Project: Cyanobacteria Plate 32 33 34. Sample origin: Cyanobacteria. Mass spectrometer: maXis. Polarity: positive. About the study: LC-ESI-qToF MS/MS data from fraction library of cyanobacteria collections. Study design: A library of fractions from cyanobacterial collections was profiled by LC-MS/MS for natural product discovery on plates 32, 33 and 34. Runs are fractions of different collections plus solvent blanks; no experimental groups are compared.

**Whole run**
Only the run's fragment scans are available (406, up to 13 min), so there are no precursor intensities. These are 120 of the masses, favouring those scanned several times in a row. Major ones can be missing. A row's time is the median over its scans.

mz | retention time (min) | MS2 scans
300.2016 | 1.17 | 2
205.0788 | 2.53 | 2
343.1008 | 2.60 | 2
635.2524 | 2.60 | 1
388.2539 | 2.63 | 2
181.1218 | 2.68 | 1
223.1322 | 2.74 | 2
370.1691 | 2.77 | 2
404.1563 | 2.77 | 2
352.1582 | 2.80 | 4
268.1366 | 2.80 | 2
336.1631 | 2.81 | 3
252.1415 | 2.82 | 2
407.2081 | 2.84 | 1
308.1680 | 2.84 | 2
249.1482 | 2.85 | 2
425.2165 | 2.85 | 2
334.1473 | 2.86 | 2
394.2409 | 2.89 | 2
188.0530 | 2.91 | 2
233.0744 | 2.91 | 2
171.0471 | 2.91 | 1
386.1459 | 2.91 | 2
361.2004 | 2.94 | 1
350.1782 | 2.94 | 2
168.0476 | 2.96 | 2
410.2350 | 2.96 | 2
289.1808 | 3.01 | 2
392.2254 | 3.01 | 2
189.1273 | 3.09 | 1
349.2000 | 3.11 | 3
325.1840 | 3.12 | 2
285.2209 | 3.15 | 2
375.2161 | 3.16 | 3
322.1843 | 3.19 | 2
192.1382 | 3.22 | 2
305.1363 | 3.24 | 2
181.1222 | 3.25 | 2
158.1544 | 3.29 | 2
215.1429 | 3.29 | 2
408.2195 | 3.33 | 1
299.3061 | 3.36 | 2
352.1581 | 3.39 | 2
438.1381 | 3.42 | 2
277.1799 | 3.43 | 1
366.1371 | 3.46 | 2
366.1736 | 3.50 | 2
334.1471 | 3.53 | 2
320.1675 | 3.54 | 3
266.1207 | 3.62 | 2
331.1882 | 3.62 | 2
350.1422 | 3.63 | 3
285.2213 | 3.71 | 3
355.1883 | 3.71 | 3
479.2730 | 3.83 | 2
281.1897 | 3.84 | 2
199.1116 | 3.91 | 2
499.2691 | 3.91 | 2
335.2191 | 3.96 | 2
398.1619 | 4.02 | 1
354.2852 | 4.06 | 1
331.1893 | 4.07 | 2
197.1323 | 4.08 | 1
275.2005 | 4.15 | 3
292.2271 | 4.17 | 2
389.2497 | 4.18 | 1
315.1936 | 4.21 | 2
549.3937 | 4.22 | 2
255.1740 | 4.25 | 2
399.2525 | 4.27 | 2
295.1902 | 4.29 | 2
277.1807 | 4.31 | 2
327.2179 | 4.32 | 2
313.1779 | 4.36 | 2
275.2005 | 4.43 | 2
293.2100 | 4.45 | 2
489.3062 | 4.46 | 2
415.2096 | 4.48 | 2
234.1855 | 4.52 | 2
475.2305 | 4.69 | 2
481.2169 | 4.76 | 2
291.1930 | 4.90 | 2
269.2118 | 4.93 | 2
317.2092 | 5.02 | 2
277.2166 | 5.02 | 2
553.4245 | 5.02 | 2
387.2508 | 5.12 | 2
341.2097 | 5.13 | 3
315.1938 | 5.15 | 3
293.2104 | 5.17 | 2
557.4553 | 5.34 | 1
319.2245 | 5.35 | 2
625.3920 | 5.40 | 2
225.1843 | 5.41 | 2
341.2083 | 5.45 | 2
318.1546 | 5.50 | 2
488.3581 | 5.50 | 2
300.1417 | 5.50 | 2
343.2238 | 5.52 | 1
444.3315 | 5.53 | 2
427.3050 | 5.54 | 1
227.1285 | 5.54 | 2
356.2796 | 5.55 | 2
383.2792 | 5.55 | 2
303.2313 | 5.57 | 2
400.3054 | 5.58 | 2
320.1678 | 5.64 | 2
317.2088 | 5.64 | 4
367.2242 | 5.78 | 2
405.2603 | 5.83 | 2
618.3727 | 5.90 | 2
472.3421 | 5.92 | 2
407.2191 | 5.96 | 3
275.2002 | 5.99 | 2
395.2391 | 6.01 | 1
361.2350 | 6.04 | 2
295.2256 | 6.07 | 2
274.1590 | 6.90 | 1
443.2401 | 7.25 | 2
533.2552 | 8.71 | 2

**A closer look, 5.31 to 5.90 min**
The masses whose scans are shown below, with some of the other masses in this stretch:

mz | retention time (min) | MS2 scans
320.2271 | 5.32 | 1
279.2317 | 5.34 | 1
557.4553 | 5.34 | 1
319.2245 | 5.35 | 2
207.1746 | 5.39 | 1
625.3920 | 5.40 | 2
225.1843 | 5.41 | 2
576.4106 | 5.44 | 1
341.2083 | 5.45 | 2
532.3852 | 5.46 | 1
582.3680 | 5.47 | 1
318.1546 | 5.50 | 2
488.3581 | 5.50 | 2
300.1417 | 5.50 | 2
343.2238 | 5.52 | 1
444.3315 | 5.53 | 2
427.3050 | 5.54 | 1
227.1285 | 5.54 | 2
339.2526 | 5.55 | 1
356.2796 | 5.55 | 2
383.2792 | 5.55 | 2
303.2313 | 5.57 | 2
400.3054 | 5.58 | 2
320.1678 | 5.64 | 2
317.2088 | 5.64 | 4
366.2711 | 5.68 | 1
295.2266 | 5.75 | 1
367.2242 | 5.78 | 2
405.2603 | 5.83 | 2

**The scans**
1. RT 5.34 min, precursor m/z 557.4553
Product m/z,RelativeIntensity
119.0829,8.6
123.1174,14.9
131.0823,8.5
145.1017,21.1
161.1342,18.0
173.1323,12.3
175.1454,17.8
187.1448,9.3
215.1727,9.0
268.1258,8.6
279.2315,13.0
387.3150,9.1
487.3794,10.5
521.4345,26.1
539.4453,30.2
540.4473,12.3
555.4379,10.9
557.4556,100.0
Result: Tentative composition C36H61O4+.

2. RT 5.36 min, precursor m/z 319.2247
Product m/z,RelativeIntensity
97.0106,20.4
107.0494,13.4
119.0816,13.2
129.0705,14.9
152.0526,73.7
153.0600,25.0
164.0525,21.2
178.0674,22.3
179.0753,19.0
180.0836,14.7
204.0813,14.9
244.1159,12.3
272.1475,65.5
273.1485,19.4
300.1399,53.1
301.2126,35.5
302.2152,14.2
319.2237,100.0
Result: Tentative composition C20H31O3+. The call may need more than this one scan.

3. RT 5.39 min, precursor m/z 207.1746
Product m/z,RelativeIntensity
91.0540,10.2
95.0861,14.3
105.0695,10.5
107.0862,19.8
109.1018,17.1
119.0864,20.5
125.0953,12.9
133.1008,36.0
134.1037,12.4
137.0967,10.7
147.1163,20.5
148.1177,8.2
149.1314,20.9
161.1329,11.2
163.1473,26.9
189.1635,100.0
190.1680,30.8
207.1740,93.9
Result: The ion is C14H23O+.
Assigned peaks:
  m/z 91.0540 C7H7+ (loss of C7H16O)
  m/z 95.0861 C7H11+ (loss of C7H12O)
  m/z 105.0695 C8H9+ (loss of C6H14O)
  m/z 107.0862 C8H11+ (loss of C6H12O)
  m/z 109.1018 C8H13+ (loss of C6H10O)
  m/z 119.0864 C9H11+ (loss of C5H12O)
  m/z 125.0953 C8H13O+ (loss of C6H10)
  m/z 137.0967 C9H13O+ (loss of C5H10)
  m/z 147.1163 C11H15+ (loss of C3H8O)
  m/z 149.1314 C11H17+ (loss of C3H6O)
  m/z 161.1329 C12H17+ (loss of C2H6O)
  m/z 163.1473 C12H19+ (loss of C2H4O)
  m/z 189.1635 C14H21+ (loss of H2O)
  m/z 207.1740 C14H23O+ (precursor)

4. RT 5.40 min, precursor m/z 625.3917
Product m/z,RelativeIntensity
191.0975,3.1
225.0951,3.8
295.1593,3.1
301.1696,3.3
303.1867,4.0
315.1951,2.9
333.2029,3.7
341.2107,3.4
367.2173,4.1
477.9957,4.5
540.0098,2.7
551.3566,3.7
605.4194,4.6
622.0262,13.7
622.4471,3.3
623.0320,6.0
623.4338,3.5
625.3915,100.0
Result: Tentative composition C34H57O10+. The call may need more than this one scan.

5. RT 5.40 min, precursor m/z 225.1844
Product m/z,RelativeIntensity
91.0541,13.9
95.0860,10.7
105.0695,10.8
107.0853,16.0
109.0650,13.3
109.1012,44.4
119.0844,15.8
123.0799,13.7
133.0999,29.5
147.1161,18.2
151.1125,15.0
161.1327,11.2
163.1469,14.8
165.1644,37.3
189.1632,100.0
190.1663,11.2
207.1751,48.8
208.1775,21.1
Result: Level 3: related to the [M+H-H2O]+ ion of 3-hydroxylauric acid, CCCCCCCCCC(O)CC(=O)O, with +C2H2 (+26.0157 Da). Ion formula C14H25O2+. Likely change: C2H2 more (two carbons and a double bond). The link is tentative.
Assigned peaks:
  m/z 91.0541 C7H7+
  m/z 95.0860 C7H11+ (loss of C7H14O2)
  m/z 105.0695 C8H9+
  m/z 107.0853 C8H11+ (loss of C6H14O2)
  m/z 109.0650 C7H9O+ (loss of C7H16O)
  m/z 109.1012 C8H13+ (loss of C6H12O2)
  m/z 119.0844 C9H11+
  m/z 123.0799 C8H11O+ (loss of C6H14O)
  m/z 147.1161 C11H15+
  m/z 151.1125 C10H15O+ (loss of C4H10O)
  m/z 161.1327 C12H17+
  m/z 163.1469 C12H19+ (loss of C2H6O2)
  m/z 165.1644 C12H21+ (loss of C2H4O2)
  m/z 189.1632 C14H21+ (loss of 2 H2O)
  m/z 207.1751 C14H23O+ (loss of H2O)

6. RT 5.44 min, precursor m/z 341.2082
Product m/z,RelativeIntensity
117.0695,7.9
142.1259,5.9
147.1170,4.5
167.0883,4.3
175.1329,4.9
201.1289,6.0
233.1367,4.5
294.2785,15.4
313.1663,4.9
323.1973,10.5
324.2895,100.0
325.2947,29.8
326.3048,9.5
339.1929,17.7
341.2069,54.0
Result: Neutral losses: H2O to 323.1973. By mass alone: 117.0695 C9H9+. No confident formula. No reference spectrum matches.

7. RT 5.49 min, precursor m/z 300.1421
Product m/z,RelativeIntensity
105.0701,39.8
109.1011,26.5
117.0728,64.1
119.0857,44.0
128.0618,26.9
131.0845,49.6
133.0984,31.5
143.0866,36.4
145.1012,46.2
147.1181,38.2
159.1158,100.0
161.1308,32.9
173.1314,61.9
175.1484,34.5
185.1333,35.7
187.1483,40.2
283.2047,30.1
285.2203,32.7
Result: Candidate ion formulas, none certain: C18H22NOS+, score 0.53. The first would be C18H21NOS as [M+H]+. Assuming C18H22NOS+: assigned ions: 187.1483 C14H19+, 185.1333 C14H17+, 175.1484 C13H19+, 173.1314 C13H17+, 159.1158 C12H15+, 131.0845 C10H11+, 119.0857 C9H11+, 117.0728 C6H13S+, 109.1011 C8H13+, 105.0701 C8H9+. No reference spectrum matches.

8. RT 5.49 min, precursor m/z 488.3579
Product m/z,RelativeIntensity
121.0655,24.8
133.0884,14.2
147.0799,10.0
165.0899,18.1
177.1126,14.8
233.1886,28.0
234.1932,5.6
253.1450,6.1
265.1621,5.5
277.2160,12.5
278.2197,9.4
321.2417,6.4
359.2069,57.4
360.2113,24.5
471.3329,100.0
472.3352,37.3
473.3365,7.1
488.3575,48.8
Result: [M+NH4]+ of C26H46O7, probably CC(C)(C)CC(C)(C)c1ccc(OCCOCCOCCOCCOCCOCCO)cc1. Class: Benzene and substituted derivatives.
Possible structures for C26H46O7 [M+NH4]+ (probability):
  74% CC(C)(C)CC(C)(C)c1ccc(OCCOCCOCCOCCOCCOCCO)cc1
  26% none of these
Assigned peaks:
  m/z 121.0655 C8H9O+
  m/z 147.0799 C10H11O+
  m/z 165.0899 C10H13O2+
  m/z 233.1886 C16H25O+ (piece *CCOc1ccc(C(C)(C)CC(C)(C)C)cc1)
  m/z 253.1450 C14H21O4+
  m/z 359.2069 C18H31O7+ (piece *c1ccc(OCCOCCOCCOCCOCCOCCO)cc1)
  m/z 471.3329 C26H47O7+ (loss of NH3)
  m/z 488.3575 C26H50NO7+ (precursor)

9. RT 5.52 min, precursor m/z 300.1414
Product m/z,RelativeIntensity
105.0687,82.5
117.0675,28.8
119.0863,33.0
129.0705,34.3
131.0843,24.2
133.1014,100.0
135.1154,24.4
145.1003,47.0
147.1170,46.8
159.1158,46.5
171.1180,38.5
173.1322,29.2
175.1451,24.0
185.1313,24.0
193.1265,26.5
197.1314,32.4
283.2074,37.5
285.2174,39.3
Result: By mass alone: 173.1322 C13H17+, 147.1170 C11H15+, 129.0705 C10H9+, 119.0863 C9H11+. Candidate ion formulas, none certain: C18H22NOS+, score 0.40. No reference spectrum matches.

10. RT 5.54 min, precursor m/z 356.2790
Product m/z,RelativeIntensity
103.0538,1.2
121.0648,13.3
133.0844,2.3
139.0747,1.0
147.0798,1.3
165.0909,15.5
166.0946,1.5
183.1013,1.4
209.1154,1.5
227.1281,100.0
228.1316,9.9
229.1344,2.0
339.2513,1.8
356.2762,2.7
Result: The ion is C20H38NO4+. Class: Benzene and substituted derivatives.
Assigned peaks:
  m/z 121.0648 C8H9O+
  m/z 165.0909 C10H13O2+
  m/z 227.1281 C12H19O4+ (loss of C8H19N)
  m/z 356.2762 C20H38NO4+ (precursor)

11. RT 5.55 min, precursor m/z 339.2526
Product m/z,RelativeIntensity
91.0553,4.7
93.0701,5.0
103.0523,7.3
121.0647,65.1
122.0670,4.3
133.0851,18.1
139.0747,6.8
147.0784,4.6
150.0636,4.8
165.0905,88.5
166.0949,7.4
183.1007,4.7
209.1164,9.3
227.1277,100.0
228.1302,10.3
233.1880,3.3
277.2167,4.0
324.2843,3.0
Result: [M+H]+ of C20H34O4; best candidate, uncertain: CC(C)(C)CC(C)(C)c1ccc(OCCOCCOCCO)cc1.
Possible structures for C20H34O4 [M+H]+ (probability):
  67% CC(C)(C)CC(C)(C)c1ccc(OCCOCCOCCO)cc1
  3% CCCCCC(C)(C)c1ccc(OCCOCCOCCO)cc1
  30% none of these
Assigned peaks:
  m/z 93.0701 C7H9+
  m/z 121.0647 C8H9O+
  m/z 139.0747 C8H11O2+
  m/z 165.0905 C10H13O2+ (loss of C10H22O2)
  m/z 183.1007 C10H15O3+ (loss of C10H20O)
  m/z 209.1164 C12H17O3+ (loss of C8H18O)
  m/z 227.1277 C12H19O4+ (loss of C8H16)

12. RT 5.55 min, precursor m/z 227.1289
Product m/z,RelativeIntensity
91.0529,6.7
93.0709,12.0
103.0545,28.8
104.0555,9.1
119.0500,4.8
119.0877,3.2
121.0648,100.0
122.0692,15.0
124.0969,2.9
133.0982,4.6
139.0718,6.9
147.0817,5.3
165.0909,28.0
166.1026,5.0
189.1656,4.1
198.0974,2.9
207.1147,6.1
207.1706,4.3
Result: By mass alone: 93.0709 C7H9+. Candidate ion formulas, none certain: C12H19O4+, score 0.35. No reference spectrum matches.

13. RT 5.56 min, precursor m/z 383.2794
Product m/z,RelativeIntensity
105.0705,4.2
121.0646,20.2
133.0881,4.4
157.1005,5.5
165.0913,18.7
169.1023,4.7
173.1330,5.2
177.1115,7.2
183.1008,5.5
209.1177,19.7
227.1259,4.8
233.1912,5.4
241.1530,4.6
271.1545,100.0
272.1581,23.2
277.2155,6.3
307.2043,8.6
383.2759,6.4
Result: [M+H]+ of C22H38O5; best candidate, uncertain: Triton X-45(n=4), CC(C)(C)CC(C)(C)c1ccc(OCCOCCOCCOCCO)cc1.
Possible structures for C22H38O5 [M+H]+ (probability):
  66% Triton X-45(n=4), CC(C)(C)CC(C)(C)c1ccc(OCCOCCOCCOCCO)cc1
  4% CCCCCC(C)(C)c1ccc(OCCOCCOCCOCCO)cc1
  30% none of these
Assigned peaks:
  m/z 105.0705 C8H9+
  m/z 121.0646 C8H9O+
  m/z 157.1005 C12H13+
  m/z 165.0913 C10H13O2+
  m/z 173.1330 C13H17+
  m/z 183.1008 C10H15O3+
  m/z 209.1177 C12H17O3+ (loss of C10H22O2)
  m/z 233.1912 C16H25O+ (loss of C6H14O4)
  m/z 271.1545 C14H23O5+ (loss of C8H16)
  m/z 277.2155 C18H29O2+ (loss of C4H10O3)
  m/z 383.2759 C22H39O5+ (precursor)

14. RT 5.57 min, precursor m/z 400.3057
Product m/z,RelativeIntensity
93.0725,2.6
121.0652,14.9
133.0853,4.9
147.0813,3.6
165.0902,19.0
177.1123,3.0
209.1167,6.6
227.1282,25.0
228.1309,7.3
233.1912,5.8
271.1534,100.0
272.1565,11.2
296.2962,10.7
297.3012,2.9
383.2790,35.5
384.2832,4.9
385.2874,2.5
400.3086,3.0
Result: Elutes with scan 13, and the two masses fit one molecule, C22H38O5, as [M+H]+ there and [M+NH4]+ here. [M+NH4]+ of C22H38O5; best candidate, uncertain: Triton X-45(n=4), CC(C)(C)CC(C)(C)c1ccc(OCCOCCOCCOCCO)cc1. Class: Benzene and substituted derivatives.
Possible structures for C22H38O5 [M+NH4]+ (probability):
  66% Triton X-45(n=4), CC(C)(C)CC(C)(C)c1ccc(OCCOCCOCCOCCO)cc1
  3% CCCCCC(C)(C)c1ccc(OCCOCCOCCOCCO)cc1
  31% none of these
Assigned peaks:
  m/z 121.0652 C8H9O+
  m/z 165.0902 C10H13O2+
  m/z 209.1167 C12H17O3+
  m/z 227.1282 C12H19O4+ (loss of C10H23NO)
  m/z 271.1534 C14H23O5+ (loss of C8H19N)
  m/z 296.2962 C19H38NO+ (loss of C3H4O4)
  m/z 383.2790 C22H39O5+ (loss of NH3)
  m/z 400.3086 C22H42NO5+ (precursor)

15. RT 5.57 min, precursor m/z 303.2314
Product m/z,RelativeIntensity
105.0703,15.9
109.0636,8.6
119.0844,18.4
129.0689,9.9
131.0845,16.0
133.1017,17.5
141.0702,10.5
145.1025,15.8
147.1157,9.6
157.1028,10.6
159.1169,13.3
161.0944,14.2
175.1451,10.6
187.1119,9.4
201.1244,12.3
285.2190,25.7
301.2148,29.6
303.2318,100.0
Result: The ion is C20H31O2+.

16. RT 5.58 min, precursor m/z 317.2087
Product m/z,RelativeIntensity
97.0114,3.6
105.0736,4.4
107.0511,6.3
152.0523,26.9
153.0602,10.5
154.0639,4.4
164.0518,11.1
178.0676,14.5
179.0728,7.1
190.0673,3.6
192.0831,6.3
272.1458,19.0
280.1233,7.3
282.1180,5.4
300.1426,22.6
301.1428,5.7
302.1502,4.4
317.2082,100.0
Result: Tentative composition C18H30NaO3+. This scan alone may not settle the call. Much of the strong signal is not assigned to this ion.

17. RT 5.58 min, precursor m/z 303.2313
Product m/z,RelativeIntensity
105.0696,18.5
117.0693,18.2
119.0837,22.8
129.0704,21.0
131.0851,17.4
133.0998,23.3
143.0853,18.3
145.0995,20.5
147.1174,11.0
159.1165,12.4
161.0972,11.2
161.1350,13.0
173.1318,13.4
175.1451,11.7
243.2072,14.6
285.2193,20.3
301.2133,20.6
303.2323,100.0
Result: The ion is C20H31O2+.

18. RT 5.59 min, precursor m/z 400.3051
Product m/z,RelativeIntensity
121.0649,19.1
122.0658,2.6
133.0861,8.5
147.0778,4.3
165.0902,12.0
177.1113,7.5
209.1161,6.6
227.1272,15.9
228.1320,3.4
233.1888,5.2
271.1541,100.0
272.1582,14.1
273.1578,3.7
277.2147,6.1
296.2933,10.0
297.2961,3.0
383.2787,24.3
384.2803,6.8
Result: Comes out with scan 13, and together they fit one molecule, C22H38O5, as [M+H]+ there and [M+NH4]+ here. [M+NH4]+ of C22H38O5; best candidate, uncertain: Triton X-45(n=4), CC(C)(C)CC(C)(C)c1ccc(OCCOCCOCCOCCO)cc1.
Possible structures for C22H38O5 [M+NH4]+ (probability):
  66% Triton X-45(n=4), CC(C)(C)CC(C)(C)c1ccc(OCCOCCOCCOCCO)cc1
  3% CCCCCC(C)(C)c1ccc(OCCOCCOCCOCCO)cc1
  31% none of these
Assigned peaks:
  m/z 121.0649 C8H9O+
  m/z 165.0902 C10H13O2+
  m/z 209.1161 C12H17O3+
  m/z 227.1272 C12H19O4+ (loss of C10H23NO)
  m/z 271.1541 C14H23O5+ (loss of C8H19N)
  m/z 296.2933 C19H38NO+ (loss of C3H4O4)
  m/z 383.2787 C22H39O5+ (loss of NH3)

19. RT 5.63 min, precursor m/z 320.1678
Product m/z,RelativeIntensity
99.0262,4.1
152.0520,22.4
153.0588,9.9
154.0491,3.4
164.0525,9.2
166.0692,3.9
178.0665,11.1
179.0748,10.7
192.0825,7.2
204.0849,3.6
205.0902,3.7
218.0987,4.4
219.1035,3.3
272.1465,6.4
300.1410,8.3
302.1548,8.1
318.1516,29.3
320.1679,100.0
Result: Tentative composition C18H26NO2S+.

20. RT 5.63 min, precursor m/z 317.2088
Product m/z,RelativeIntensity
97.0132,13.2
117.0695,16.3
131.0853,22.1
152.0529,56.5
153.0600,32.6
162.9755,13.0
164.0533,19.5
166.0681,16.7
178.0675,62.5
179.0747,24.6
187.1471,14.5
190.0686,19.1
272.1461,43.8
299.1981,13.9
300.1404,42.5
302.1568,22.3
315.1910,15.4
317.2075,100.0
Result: Tentative composition C18H30NaO3+. This scan alone may not settle the call. Much of the strong signal is not assigned to this ion.

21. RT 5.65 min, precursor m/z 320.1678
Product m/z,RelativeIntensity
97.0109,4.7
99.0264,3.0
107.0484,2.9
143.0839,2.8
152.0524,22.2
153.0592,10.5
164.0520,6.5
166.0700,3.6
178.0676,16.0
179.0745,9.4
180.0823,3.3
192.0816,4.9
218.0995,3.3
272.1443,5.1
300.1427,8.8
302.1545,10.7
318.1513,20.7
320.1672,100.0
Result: Tentative composition C18H26NO2S+.

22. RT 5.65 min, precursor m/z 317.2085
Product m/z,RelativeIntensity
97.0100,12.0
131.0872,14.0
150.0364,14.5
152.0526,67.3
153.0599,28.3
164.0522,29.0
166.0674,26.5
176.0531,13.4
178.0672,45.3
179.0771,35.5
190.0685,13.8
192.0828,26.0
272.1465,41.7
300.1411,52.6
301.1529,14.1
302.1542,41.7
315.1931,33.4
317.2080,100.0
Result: Tentative composition C18H30NaO3+. This scan alone may not settle the call. Much of the strong signal is not assigned to this ion.

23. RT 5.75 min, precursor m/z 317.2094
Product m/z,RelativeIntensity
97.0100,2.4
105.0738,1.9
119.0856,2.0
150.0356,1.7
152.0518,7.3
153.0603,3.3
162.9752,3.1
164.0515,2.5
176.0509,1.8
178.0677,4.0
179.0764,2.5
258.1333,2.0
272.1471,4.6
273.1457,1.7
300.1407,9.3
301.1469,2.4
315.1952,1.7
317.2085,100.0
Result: Tentative composition C18H30NaO3+. This scan alone may not settle the call.

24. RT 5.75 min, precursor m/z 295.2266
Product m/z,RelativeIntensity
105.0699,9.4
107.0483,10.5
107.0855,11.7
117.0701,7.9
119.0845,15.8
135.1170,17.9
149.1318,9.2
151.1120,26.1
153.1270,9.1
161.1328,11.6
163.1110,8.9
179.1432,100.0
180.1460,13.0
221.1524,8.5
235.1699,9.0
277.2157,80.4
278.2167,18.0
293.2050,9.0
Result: Level 3: C18H30O3 | [M+H]+ | FA 18:3;O or isomer. The places of the oxygens and of any double bond are not determined.
Assigned peaks:
  m/z 105.0699 C8H9+ (loss of C10H22O3)
  m/z 107.0855 C8H11+ (loss of C10H20O3)
  m/z 119.0845 C9H11+ (loss of C9H20O3)
  m/z 135.1170 C10H15+ (loss of C8H16O3)
  m/z 149.1318 C11H17+ (loss of C7H14O3)
  m/z 151.1120 C10H15O+ (loss of C8H16O2)
  m/z 161.1328 C12H17+ (loss of C6H14O3)
  m/z 163.1110 C11H15O+ (loss of C7H16O2)
  m/z 179.1432 C12H19O+ (loss of C6H12O2)
  m/z 221.1524 C14H21O2+ (loss of C4H10O)
  m/z 235.1699 C15H23O2+ (loss of C3H8O)
  m/z 277.2157 C18H29O2+ (loss of H2O)

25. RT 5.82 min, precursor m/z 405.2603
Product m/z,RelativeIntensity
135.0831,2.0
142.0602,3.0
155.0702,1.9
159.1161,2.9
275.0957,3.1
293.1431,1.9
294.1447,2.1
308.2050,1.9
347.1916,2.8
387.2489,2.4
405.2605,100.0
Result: Tentative composition C22H38NaO5+. This scan alone may not settle the call.
Possible structures for C22H38O5 [M+Na]+ (probability):
  25% misoprostol, CCCCC(C)(O)CC=CC1C(O)CC(=O)C1CCCCCCC(=O)OC
  4% 15(R)-15-methyl Prostaglandin F2-alpha methyl ester, CCCCCC(C)(O)C=CC1C(O)CC(O)C1CC=CCCCC(=O)OC
  71% none of these
Assigned peaks:
  m/z 155.0702 C8H11O3+
  m/z 159.1161 C12H15+
  m/z 387.2489 C22H36NaO4+ (loss of H2O)
  m/z 405.2605 C22H38NaO5+ (precursor)

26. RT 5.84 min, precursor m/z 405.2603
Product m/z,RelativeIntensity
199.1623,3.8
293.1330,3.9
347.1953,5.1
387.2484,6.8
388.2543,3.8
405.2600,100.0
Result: Tentative composition C22H38NaO5+. This scan alone may not settle the call.

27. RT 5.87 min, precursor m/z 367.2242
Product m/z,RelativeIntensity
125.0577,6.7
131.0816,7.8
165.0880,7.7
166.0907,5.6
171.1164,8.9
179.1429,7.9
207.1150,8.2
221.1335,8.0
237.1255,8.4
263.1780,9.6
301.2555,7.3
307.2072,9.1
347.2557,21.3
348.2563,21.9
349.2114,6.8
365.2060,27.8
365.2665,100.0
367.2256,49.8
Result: Tentative composition C22H32NaO3+. Another ion of the same compound would help confirm this. Much of the strong signal is not assigned to this ion.

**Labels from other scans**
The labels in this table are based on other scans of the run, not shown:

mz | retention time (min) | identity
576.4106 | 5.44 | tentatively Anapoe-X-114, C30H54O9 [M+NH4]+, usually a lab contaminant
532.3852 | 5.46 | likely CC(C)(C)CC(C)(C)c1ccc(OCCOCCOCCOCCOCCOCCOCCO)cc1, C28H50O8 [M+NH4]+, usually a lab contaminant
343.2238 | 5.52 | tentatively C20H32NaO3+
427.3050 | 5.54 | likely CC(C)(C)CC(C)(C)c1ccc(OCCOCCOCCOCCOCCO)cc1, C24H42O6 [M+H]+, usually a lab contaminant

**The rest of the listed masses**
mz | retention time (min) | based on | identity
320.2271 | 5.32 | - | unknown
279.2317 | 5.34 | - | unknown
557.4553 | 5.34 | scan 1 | tentatively C36H61O4+
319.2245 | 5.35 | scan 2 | tentatively C20H31O3+
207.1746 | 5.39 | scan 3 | C14H23O+
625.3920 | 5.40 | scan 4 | tentatively C34H57O10+
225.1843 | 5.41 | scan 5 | C14H25O2+
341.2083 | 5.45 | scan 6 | unknown
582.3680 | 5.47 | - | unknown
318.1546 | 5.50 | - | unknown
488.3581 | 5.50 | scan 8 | likely CC(C)(C)CC(C)(C)c1ccc(OCCOCCOCCOCCOCCOCCO)cc1, C26H46O7 [M+NH4]+, usually a lab contaminant
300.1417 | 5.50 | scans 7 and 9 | unknown
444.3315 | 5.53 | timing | probably [M+NH4]+ of the molecule that gives 427.3050 (likely CC(C)(C)CC(C)(C)c1ccc(OCCOCCOCCOCCOCCO)cc1), usually a lab contaminant
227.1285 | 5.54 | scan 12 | unknown
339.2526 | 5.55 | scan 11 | tentatively CC(C)(C)CC(C)(C)c1ccc(OCCOCCOCCO)cc1, C20H34O4 [M+H]+, usually a lab contaminant
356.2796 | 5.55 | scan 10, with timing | probably [M+NH4]+ of the molecule that gives 339.2526 (tentatively CC(C)(C)CC(C)(C)c1ccc(OCCOCCOCCO)cc1), usually a lab contaminant
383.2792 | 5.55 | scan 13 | tentatively Triton X-45(n=4), C22H38O5 [M+H]+, usually a lab contaminant
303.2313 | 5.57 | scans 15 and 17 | probably C20H31O2+
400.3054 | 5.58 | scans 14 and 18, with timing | probably [M+NH4]+ of the molecule that gives 383.2792 (tentatively Triton X-45(n=4)), usually a lab contaminant
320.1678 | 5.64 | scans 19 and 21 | tentatively C18H26NO2S+
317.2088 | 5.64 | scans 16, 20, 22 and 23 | tentatively C18H30NaO3+ (the spectrum may be mixed)
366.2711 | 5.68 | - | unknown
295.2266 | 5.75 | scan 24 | tentatively FA 18:3;O or an isomer, C18H30O3 [M+H]+
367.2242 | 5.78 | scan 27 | tentatively C22H32NaO3+ (the spectrum may be mixed)
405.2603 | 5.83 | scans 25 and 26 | tentatively C22H38NaO5+

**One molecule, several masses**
- At 5.54 min, 2 masses probably come from one molecule, likely CC(C)(C)CC(C)(C)c1ccc(OCCOCCOCCOCCOCCO)cc1 (C24H42O6), usually a lab contaminant: 427.3050 [M+H]+ and 444.3315 [M+NH4]+.
- At 5.55 min, 2 masses probably come from one molecule, tentatively CC(C)(C)CC(C)(C)c1ccc(OCCOCCOCCO)cc1 (C20H34O4), usually a lab contaminant: 339.2526 [M+H]+ and 356.2796 [M+NH4]+.
- At 5.55 min, 2 masses probably come from one molecule, tentatively Triton X-45(n=4) (C22H38O5), usually a lab contaminant: 383.2792 [M+H]+ and 400.3054 [M+NH4]+.